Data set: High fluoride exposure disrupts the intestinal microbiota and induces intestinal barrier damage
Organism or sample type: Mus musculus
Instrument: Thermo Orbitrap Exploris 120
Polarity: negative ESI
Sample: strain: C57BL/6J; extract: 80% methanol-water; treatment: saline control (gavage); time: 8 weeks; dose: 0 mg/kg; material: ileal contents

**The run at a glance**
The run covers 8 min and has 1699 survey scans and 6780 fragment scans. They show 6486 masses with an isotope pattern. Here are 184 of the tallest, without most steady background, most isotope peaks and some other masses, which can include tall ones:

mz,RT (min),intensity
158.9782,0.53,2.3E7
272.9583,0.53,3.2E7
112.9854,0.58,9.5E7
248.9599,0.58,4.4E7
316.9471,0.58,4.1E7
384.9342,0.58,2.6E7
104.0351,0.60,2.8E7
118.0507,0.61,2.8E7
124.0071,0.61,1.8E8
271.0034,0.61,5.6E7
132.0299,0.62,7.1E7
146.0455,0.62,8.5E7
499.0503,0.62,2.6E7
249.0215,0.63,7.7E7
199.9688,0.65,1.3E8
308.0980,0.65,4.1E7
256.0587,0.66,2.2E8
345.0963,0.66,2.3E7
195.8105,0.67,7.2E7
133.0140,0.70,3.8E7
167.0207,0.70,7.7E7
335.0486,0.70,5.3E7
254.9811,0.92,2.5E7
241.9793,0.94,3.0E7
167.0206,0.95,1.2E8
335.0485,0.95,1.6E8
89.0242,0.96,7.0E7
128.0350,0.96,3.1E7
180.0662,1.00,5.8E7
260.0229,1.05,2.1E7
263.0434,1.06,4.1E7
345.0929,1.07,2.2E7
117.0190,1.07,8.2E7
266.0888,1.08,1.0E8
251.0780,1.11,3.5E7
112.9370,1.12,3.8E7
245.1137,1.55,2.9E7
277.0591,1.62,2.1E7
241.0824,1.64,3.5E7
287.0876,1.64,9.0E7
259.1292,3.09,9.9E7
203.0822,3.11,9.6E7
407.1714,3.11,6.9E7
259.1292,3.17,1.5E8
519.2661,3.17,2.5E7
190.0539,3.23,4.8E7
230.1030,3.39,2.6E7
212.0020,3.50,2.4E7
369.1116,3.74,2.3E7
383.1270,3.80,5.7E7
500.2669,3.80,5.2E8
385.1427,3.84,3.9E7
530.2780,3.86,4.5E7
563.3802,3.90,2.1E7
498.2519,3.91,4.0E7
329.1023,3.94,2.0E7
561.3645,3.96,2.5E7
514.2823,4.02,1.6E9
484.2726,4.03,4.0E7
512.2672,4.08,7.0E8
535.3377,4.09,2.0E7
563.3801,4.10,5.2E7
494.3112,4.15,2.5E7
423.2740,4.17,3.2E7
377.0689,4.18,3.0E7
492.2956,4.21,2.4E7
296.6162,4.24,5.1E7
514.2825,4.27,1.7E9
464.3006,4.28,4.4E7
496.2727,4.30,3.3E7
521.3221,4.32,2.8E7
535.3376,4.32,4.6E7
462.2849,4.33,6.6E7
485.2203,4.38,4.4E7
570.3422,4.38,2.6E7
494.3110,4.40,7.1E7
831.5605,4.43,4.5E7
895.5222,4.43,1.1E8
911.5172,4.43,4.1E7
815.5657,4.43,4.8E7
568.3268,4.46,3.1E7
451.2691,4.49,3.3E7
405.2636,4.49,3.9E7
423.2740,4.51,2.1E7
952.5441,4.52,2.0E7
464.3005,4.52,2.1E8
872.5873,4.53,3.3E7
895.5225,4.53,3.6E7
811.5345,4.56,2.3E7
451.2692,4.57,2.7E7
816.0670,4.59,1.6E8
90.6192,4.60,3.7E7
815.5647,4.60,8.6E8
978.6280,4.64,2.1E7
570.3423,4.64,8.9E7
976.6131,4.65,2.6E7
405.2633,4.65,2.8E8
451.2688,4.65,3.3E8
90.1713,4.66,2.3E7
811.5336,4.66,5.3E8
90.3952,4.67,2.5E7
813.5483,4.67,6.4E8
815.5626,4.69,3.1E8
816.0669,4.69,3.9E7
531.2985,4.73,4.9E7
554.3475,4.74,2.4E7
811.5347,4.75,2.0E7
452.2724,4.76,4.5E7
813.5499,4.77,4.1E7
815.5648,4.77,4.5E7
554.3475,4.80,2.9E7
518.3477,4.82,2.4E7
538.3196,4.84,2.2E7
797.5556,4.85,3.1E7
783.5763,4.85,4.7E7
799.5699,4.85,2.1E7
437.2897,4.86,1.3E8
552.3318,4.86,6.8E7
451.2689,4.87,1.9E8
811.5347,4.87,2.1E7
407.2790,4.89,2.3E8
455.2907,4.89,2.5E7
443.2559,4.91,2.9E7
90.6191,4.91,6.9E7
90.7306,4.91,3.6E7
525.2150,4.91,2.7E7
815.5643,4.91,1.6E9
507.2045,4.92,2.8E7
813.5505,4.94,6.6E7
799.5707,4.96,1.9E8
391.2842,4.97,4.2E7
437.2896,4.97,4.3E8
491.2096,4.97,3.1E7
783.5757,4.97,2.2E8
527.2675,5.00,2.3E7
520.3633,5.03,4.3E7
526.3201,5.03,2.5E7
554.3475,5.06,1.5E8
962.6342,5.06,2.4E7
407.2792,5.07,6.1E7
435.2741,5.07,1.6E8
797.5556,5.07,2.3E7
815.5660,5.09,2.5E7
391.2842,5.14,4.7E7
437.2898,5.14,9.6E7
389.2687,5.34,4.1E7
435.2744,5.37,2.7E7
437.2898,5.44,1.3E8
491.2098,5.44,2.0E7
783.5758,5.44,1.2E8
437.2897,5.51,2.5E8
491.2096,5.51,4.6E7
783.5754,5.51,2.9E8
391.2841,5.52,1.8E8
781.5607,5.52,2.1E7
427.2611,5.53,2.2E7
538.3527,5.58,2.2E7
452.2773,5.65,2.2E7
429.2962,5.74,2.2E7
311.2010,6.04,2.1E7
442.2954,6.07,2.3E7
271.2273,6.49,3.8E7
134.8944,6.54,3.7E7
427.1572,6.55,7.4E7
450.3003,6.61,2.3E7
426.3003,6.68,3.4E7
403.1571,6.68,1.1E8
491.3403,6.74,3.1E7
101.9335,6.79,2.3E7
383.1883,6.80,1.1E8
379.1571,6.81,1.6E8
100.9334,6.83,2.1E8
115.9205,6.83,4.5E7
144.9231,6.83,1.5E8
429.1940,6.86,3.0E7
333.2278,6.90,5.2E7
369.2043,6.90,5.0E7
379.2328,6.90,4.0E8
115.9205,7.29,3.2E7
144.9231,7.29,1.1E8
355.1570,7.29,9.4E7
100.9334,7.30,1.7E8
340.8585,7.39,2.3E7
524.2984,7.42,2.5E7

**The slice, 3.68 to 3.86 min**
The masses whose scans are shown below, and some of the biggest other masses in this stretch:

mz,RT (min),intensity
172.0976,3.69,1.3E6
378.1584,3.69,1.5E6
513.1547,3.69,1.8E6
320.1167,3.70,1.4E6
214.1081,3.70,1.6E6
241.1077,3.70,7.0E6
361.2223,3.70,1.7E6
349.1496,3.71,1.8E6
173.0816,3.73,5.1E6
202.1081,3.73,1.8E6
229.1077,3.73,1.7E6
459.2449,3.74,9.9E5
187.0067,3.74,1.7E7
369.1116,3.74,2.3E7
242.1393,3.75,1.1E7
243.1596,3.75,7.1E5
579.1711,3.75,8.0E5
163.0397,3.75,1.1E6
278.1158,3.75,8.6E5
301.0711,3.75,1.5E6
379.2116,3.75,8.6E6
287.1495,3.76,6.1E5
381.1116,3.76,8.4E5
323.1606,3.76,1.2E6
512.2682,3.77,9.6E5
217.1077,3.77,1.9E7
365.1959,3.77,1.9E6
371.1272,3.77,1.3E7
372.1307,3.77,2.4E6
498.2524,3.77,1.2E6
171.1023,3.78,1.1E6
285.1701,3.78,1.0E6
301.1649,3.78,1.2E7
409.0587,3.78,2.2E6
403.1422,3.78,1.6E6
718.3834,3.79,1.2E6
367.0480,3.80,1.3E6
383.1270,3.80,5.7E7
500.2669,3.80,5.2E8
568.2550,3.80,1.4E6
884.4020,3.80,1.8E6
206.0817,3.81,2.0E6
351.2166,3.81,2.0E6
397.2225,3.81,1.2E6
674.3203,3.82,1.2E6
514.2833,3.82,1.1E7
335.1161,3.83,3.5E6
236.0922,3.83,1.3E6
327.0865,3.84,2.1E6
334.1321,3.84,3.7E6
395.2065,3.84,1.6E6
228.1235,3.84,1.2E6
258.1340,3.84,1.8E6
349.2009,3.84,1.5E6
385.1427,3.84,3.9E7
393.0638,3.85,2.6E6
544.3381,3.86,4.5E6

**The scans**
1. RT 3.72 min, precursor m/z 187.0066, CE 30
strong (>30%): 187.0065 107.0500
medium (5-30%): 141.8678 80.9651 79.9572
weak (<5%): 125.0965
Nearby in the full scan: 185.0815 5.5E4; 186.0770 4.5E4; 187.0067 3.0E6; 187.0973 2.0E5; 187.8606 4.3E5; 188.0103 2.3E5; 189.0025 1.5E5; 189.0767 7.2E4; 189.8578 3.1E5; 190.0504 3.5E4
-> The ion is C7H7O4S-. Estimated probability 1.00. Likely class: Organic sulfuric acids and derivatives.
Fragment ions:
m/z 187.0065 C7H7O4S- precursor
m/z 107.0500 C7H7O- (SO3 lost)
m/z 80.9651 HO3S-

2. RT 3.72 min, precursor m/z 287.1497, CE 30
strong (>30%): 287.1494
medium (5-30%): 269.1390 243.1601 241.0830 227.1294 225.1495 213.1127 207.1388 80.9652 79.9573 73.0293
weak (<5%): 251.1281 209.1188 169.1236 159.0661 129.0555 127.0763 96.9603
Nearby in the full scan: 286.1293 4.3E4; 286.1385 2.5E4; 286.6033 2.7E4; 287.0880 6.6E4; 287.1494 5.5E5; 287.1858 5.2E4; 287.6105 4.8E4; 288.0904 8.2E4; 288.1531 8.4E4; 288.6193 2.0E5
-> The ion is C14H23O6-. Estimated probability 1.00.
Fragment ions:
m/z 287.1494 C14H23O6- precursor
m/z 269.1390 C14H21O5- (H2O lost)
m/z 251.1281 C14H19O4- (2 H2O lost)
m/z 243.1601 C13H23O4- (CO2 lost)
m/z 225.1495 C13H21O3- (CH2O3 lost)
m/z 213.1127 C11H17O4- (C3H6O2 lost)
m/z 209.1188 C12H17O3- (C2H6O3 lost)
m/z 207.1388 C13H19O2- (CH4O4 lost)
m/z 169.1236 C10H17O2-
m/z 159.0661 C7H11O4-
m/z 129.0555 C6H9O3-
m/z 127.0763 C7H11O2-
m/z 73.0293 C3H5O2-

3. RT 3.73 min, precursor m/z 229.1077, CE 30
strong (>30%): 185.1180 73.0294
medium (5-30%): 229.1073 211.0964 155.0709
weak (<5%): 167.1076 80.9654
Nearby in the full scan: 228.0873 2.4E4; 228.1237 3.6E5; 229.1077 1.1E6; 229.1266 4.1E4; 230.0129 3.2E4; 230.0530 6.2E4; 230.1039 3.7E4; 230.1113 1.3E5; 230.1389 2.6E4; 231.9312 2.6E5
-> C11H17O5-; most likely C11H18O5 as [M-H]-. No structure assigned. Estimated probability 0.99.
Fragment ions:
m/z 229.1073 C11H17O5- precursor
m/z 211.0964 C11H15O4- (H2O lost)
m/z 185.1180 C10H17O3- (CO2 lost)
m/z 167.1076 C10H15O2- (CH2O3 lost)
m/z 155.0709 C8H11O3- (C3H6O2 lost)
m/z 73.0294 C3H5O2-

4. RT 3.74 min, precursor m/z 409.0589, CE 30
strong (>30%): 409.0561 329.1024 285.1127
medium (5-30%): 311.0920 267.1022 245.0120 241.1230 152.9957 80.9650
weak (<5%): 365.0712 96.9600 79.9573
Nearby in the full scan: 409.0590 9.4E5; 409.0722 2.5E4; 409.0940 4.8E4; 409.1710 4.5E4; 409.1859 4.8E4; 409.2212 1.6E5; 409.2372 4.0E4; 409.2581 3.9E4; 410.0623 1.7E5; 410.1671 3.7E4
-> Mass differences fit SO3 to 329.1024. Formula candidates: C18H17O9S- 0.84. The first would be C18H18O9S as [M-H]-. Under C18H17O9S-: fragments: 329.1024 C18H17O6-, 311.0920 C18H15O5-, 285.1127 C17H17O4-, 267.1022 C17H15O3-, 245.0120 C9H9O6S-, 241.1230 C16H17O2-, 80.9650 HO3S-.

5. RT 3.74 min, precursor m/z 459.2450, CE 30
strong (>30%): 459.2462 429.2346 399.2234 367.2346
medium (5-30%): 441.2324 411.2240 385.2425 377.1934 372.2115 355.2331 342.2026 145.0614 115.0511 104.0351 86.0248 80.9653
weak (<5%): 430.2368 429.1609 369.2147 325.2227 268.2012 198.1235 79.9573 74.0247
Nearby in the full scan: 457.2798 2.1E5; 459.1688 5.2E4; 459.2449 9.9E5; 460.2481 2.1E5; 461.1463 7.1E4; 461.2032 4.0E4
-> Mass differences fit CH2O to 429.2346, C2H4O2 to 399.2234. Formula candidates: C20H35N4O8- 0.76. The first would be C20H36N4O8 as [M-H]-. Under C20H35N4O8-: fragment formulas: 429.2346 C19H33N4O7-, 411.2240 C19H31N4O6-, 399.2234 C18H31N4O6-, 367.2346 C18H31N4O4-, 342.2026 C16H28N3O5-, 145.0614 C5H9N2O3-, 115.0511 C4H7N2O2-, 104.0351 C3H6NO3-, 86.0248 C3H4NO2-.

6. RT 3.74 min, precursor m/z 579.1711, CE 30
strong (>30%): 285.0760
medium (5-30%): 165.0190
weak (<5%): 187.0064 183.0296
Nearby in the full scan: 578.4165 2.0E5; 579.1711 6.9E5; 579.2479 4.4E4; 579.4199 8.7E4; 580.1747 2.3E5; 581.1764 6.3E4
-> C27H31O14-; most likely C27H32O14 as [M-H]-. No structure assigned. Estimated probability 0.99. Likely class: Flavonoids.
Ranked candidates for C27H32O14 [M-H]-:
COc1cc(O)c2c(c1)OC(c1ccc(OC3OC(CO)C(O)C(O)C3OC3OCC(O)(CO)C3O)cc1)CC2=O (in silico) (16%)
something else (84%)
Fragment ions:
m/z 285.0760 C16H13O5-
m/z 165.0190 C8H5O4-

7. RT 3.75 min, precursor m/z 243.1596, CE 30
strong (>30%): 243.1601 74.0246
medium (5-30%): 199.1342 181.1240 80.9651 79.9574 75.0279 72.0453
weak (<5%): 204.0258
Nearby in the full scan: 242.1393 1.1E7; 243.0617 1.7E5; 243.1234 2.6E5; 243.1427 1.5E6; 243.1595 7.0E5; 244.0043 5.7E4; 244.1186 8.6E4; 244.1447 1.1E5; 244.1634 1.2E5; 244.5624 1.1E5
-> Elutes with scan 2, which has this ion among its fragments, so it may be a piece broken off in the ion source. Going by this scan only: Best ion formula, uncertain: C13H23O4-. Some main peaks are unassigned, so the spectrum may be mixed. The spectrum may be mixed.

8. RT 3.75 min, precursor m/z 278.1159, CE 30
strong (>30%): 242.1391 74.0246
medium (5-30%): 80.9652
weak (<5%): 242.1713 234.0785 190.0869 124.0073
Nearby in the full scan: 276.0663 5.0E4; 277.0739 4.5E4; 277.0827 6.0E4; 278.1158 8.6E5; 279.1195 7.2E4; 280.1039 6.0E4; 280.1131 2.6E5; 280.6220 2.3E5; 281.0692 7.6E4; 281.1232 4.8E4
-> Best ion formula, uncertain: C12H21ClNO4-. Estimated probability 0.74.
Fragment ions:
m/z 242.1391 C12H20NO4- (HCl lost)
m/z 74.0246 C2H4NO2-

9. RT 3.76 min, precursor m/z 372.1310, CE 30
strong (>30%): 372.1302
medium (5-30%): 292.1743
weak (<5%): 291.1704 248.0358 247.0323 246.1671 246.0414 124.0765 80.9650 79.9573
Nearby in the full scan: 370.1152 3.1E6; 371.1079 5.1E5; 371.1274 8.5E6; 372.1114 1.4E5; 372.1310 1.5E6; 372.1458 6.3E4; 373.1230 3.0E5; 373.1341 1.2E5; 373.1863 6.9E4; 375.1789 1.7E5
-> Mass differences fit SO3 to 292.1743.

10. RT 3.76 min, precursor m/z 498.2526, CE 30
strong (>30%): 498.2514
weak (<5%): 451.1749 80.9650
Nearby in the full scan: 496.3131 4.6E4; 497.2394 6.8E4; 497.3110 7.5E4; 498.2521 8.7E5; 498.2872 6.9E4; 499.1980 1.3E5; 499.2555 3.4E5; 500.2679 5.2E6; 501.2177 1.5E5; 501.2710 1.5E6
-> Best ion formula, uncertain: C25H40NO7S-. May be an in-source fragment.

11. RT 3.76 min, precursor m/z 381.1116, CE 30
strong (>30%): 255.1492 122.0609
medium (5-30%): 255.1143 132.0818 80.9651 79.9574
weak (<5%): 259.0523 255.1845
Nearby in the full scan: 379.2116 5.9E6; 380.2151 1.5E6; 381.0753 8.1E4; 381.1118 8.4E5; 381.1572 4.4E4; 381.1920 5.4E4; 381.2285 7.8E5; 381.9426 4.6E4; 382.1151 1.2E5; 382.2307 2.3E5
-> Formula candidates: C17H21N2O6S- 0.55. The first would be C17H22N2O6S as [M-H]-. Under C17H21N2O6S-: fragment formulas: 255.1492 C16H19N2O-, 255.1143 C15H15N2O2-, 132.0818 C9H10N-, 122.0609 C7H8NO-, 80.9651 HO3S-. The spectrum may be mixed.

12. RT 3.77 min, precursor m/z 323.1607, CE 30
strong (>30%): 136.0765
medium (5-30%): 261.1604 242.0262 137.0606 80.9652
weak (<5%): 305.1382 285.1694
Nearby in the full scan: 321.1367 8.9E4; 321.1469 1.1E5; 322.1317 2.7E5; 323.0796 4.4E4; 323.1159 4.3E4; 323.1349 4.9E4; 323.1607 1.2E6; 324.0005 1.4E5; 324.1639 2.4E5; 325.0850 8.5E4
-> C16H23N2O5-; most likely C16H24N2O5 as [M-H]-. No structure assigned. Estimated probability 0.79.
Fragment ions:
m/z 261.1604 C15H21N2O2- (CH2O3 lost)
m/z 137.0606 C8H9O2-
m/z 136.0765 C8H10NO-

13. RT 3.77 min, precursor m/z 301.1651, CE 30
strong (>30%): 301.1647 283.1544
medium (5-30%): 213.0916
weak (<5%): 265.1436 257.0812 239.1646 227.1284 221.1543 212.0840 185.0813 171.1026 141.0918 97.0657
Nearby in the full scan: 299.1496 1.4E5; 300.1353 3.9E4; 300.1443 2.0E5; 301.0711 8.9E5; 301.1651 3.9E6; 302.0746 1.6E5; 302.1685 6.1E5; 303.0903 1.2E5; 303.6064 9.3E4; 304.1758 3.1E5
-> C15H25O6-; most likely C15H26O6 as [M-H]-. No structure assigned. Estimated probability 0.99.
Fragment ions:
m/z 301.1647 C15H25O6- precursor
m/z 283.1544 C15H23O5- (H2O lost)
m/z 265.1436 C15H21O4- (2 H2O lost)
m/z 239.1646 C14H23O3- (CH2O3 lost)
m/z 221.1543 C14H21O2- (CH4O4 lost)
m/z 213.0916 C14H13O2-
m/z 185.0813 C9H13O4-
m/z 171.1026 C9H15O3-
m/z 141.0918 C8H13O2-
m/z 97.0657 C6H9O-

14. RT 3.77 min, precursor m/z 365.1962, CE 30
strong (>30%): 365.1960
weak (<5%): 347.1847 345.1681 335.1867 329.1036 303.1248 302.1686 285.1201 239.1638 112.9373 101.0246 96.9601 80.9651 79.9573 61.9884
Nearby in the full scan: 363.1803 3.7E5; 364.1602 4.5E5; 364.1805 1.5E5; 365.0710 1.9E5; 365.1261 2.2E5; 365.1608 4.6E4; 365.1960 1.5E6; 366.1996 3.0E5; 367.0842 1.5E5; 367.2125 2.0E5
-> Best ion formula, uncertain: C20H29O6-. Another ion of the same compound would help confirm this.

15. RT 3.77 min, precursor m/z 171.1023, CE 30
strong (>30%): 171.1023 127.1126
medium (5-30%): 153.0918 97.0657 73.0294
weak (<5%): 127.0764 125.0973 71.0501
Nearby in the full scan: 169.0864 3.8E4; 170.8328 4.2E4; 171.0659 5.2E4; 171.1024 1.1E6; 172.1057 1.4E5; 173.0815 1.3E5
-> The ion is C9H15O3-. Estimated probability 1.00.
Fragment ions:
m/z 171.1023 C9H15O3- precursor
m/z 153.0918 C9H13O2- (H2O lost)
m/z 127.1126 C8H15O- (CO2 lost)
m/z 127.0764 C7H11O2- (C2H4O lost)
m/z 97.0657 C6H9O- (C3H6O2 lost)
m/z 73.0294 C3H5O2- (C6H10O lost)
m/z 71.0501 C4H7O-

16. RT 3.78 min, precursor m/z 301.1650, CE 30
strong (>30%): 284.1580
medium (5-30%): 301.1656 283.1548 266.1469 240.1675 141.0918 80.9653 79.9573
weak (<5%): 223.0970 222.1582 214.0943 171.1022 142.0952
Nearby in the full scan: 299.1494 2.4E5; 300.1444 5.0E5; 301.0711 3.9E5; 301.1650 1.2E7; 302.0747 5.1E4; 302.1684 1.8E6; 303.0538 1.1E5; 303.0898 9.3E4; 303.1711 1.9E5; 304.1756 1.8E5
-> Best ion formula, uncertain: C15H25O6-. Some main peaks are unassigned, so the spectrum may be mixed.

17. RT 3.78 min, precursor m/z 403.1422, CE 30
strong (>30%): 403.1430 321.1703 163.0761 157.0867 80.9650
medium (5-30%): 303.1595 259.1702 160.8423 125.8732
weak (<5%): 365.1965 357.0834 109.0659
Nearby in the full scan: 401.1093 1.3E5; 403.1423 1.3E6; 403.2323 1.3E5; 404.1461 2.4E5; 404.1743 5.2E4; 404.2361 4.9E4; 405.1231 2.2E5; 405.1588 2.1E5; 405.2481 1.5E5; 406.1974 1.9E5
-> Formula candidates: C18H27O8S- 0.84. The first would be C18H28O8S as [M-H]-. Under C18H27O8S-: assigned ions: 321.1703 C18H25O5-, 303.1595 C18H23O4-, 259.1702 C17H23O2-, 163.0761 C10H11O2-, 157.0867 C8H13O3-, 80.9650 HO3S-.

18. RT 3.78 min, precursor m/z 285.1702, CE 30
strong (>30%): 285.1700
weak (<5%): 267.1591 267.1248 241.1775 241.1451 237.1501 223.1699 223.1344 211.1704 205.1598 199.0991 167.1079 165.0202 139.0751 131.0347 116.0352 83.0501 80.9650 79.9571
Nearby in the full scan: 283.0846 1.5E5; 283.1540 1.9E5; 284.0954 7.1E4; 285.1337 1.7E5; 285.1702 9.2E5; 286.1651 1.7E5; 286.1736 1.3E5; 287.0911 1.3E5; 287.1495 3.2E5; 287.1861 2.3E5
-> C15H25O5-; most likely C15H26O5 as [M-H]-. No structure assigned. Estimated probability 0.92.
Fragment ions:
m/z 285.1700 C15H25O5- precursor
m/z 267.1591 C15H23O4- (H2O lost)
m/z 237.1501 C14H21O3- (CH4O2 lost)
m/z 223.1699 C14H23O2- (CH2O3 lost)
m/z 223.1344 C13H19O3- (C2H6O2 lost)
m/z 211.1704 C13H23O2- (C2H2O3 lost)
m/z 205.1598 C14H21O- (CH4O4 lost)
m/z 167.1079 C10H15O2-
m/z 131.0347 C5H7O4-
m/z 83.0501 C5H7O-

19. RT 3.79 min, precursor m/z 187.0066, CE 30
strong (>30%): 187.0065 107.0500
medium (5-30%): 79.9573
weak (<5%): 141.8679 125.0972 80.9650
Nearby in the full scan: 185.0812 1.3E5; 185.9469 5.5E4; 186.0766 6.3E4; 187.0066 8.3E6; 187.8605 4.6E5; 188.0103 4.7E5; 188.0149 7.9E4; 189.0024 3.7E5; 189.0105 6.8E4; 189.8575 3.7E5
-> The ion is C7H7O4S-. Estimated probability 1.00. Likely class: Organic sulfuric acids and derivatives.
Fragment ions:
m/z 187.0065 C7H7O4S- precursor
m/z 107.0500 C7H7O- (SO3 lost)
m/z 80.9650 HO3S-

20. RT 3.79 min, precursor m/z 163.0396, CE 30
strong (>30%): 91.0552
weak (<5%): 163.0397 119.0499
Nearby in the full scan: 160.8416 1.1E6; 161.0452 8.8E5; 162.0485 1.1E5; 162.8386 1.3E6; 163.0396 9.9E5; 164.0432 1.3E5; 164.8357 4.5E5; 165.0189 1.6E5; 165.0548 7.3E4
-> C9H7O3-; most likely C9H8O3 as [M-H]-. No structure assigned. Estimated probability 0.96.
Ranked candidates for C9H8O3 [M-H]-:
Phenylpyruvic acid, O=C(O)C(=O)Cc1ccccc1 (38%)
something else (62%)
Fragment ions:
m/z 163.0397 C9H7O3- precursor
m/z 91.0552 C7H7- (C2O3 lost)

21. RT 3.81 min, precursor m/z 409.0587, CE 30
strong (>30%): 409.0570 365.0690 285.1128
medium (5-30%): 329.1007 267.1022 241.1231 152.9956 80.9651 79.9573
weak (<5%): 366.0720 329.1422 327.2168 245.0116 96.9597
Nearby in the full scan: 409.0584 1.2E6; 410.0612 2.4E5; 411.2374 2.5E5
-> C18H17O9S-; most likely C18H18O9S as [M-H]-. No structure assigned. A better scan would help confirm this. Estimated probability 0.92.
Fragment ions:
m/z 409.0570 C18H17O9S- precursor
m/z 365.0690 C17H17O7S- (CO2 lost)
m/z 285.1128 C17H17O4-
m/z 267.1022 C17H15O3-
m/z 245.0116 C9H9O6S-
m/z 241.1231 C16H17O2-
m/z 80.9651 HO3S-

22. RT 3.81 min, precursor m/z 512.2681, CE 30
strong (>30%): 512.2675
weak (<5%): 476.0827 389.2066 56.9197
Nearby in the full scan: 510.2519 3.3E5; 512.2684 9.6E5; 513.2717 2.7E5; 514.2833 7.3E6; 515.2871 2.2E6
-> Best ion formula, uncertain: C26H42NO7S-. Another ion of the same compound would help confirm this.

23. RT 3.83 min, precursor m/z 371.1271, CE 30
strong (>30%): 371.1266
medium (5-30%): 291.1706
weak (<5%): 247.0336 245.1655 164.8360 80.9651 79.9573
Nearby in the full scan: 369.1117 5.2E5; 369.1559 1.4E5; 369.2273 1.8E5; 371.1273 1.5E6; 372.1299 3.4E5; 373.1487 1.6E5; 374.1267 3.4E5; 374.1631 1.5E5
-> Best ion formula, uncertain: C16H23N2O6S-. Estimated probability 0.53.
Fragment ions:
m/z 371.1266 C16H23N2O6S- precursor
m/z 291.1706 C16H23N2O3- (SO3 lost)
m/z 245.1655 C15H21N2O-
m/z 80.9651 HO3S-

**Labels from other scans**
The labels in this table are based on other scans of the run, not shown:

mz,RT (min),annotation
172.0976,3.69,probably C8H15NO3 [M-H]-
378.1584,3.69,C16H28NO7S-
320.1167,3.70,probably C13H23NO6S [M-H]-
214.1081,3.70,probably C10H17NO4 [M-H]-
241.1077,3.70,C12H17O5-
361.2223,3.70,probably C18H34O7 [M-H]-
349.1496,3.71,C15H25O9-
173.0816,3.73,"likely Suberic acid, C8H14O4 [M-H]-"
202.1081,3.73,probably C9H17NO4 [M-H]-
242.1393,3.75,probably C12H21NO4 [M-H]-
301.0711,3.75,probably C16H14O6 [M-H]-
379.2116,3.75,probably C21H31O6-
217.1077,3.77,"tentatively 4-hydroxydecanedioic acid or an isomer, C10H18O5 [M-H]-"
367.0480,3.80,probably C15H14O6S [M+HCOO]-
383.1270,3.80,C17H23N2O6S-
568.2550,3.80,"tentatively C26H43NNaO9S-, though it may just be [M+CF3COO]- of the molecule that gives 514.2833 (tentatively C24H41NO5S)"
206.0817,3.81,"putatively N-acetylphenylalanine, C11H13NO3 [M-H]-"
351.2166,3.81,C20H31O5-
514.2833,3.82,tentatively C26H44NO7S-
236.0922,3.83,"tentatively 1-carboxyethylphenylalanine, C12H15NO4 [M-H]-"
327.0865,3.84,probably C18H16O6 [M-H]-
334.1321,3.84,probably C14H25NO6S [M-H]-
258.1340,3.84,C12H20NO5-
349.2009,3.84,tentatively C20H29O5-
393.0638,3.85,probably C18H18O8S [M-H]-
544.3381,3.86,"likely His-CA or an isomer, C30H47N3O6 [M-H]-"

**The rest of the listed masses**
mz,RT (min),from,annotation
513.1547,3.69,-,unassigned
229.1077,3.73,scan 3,probably C11H18O5 [M-H]-
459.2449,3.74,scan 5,unassigned
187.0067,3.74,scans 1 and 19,C7H7O4S-
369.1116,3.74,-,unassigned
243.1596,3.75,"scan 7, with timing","C13H23O4-, probably an in-source fragment of the molecule that gives 287.1495 (C14H23O6-)"
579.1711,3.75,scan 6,probably C27H32O14 [M-H]-
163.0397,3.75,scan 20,probably C9H8O3 [M-H]-
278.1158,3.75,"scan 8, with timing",probably [M+Cl]- of the molecule that gives 242.1393 (C12H21NO4)
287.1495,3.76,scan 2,C14H23O6-
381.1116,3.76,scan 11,unassigned
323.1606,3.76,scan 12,probably C16H24N2O5 [M-H]-
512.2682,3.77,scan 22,tentatively C26H42NO7S-
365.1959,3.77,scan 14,tentatively C20H29O6-
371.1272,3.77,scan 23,tentatively C16H23N2O6S-
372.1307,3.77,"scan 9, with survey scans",probably an isotope peak of 371.1272
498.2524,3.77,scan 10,tentatively C25H40NO7S-
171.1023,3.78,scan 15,C9H15O3-
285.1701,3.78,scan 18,probably C15H26O5 [M-H]-
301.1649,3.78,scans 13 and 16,probably C15H26O6 [M-H]-
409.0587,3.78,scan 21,probably C18H18O9S [M-H]-
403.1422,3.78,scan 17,unassigned
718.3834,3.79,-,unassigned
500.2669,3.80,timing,probably [M+HCOO]- of the molecule that gives 514.2833 (tentatively C24H41NO5S)
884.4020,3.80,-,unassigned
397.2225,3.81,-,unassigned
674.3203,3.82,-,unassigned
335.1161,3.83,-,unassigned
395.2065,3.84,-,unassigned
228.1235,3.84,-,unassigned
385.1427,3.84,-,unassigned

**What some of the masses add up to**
- At 3.75 min, 2 masses probably come from one molecule, C12H21NO4: 242.1393 [M-H]- and 278.1158 [M+Cl]-.
- At 3.82 min, 2 masses probably come from one molecule, C24H41NO5S: 514.2833 [M+CH3COO]- and 500.2669 [M+HCOO]-.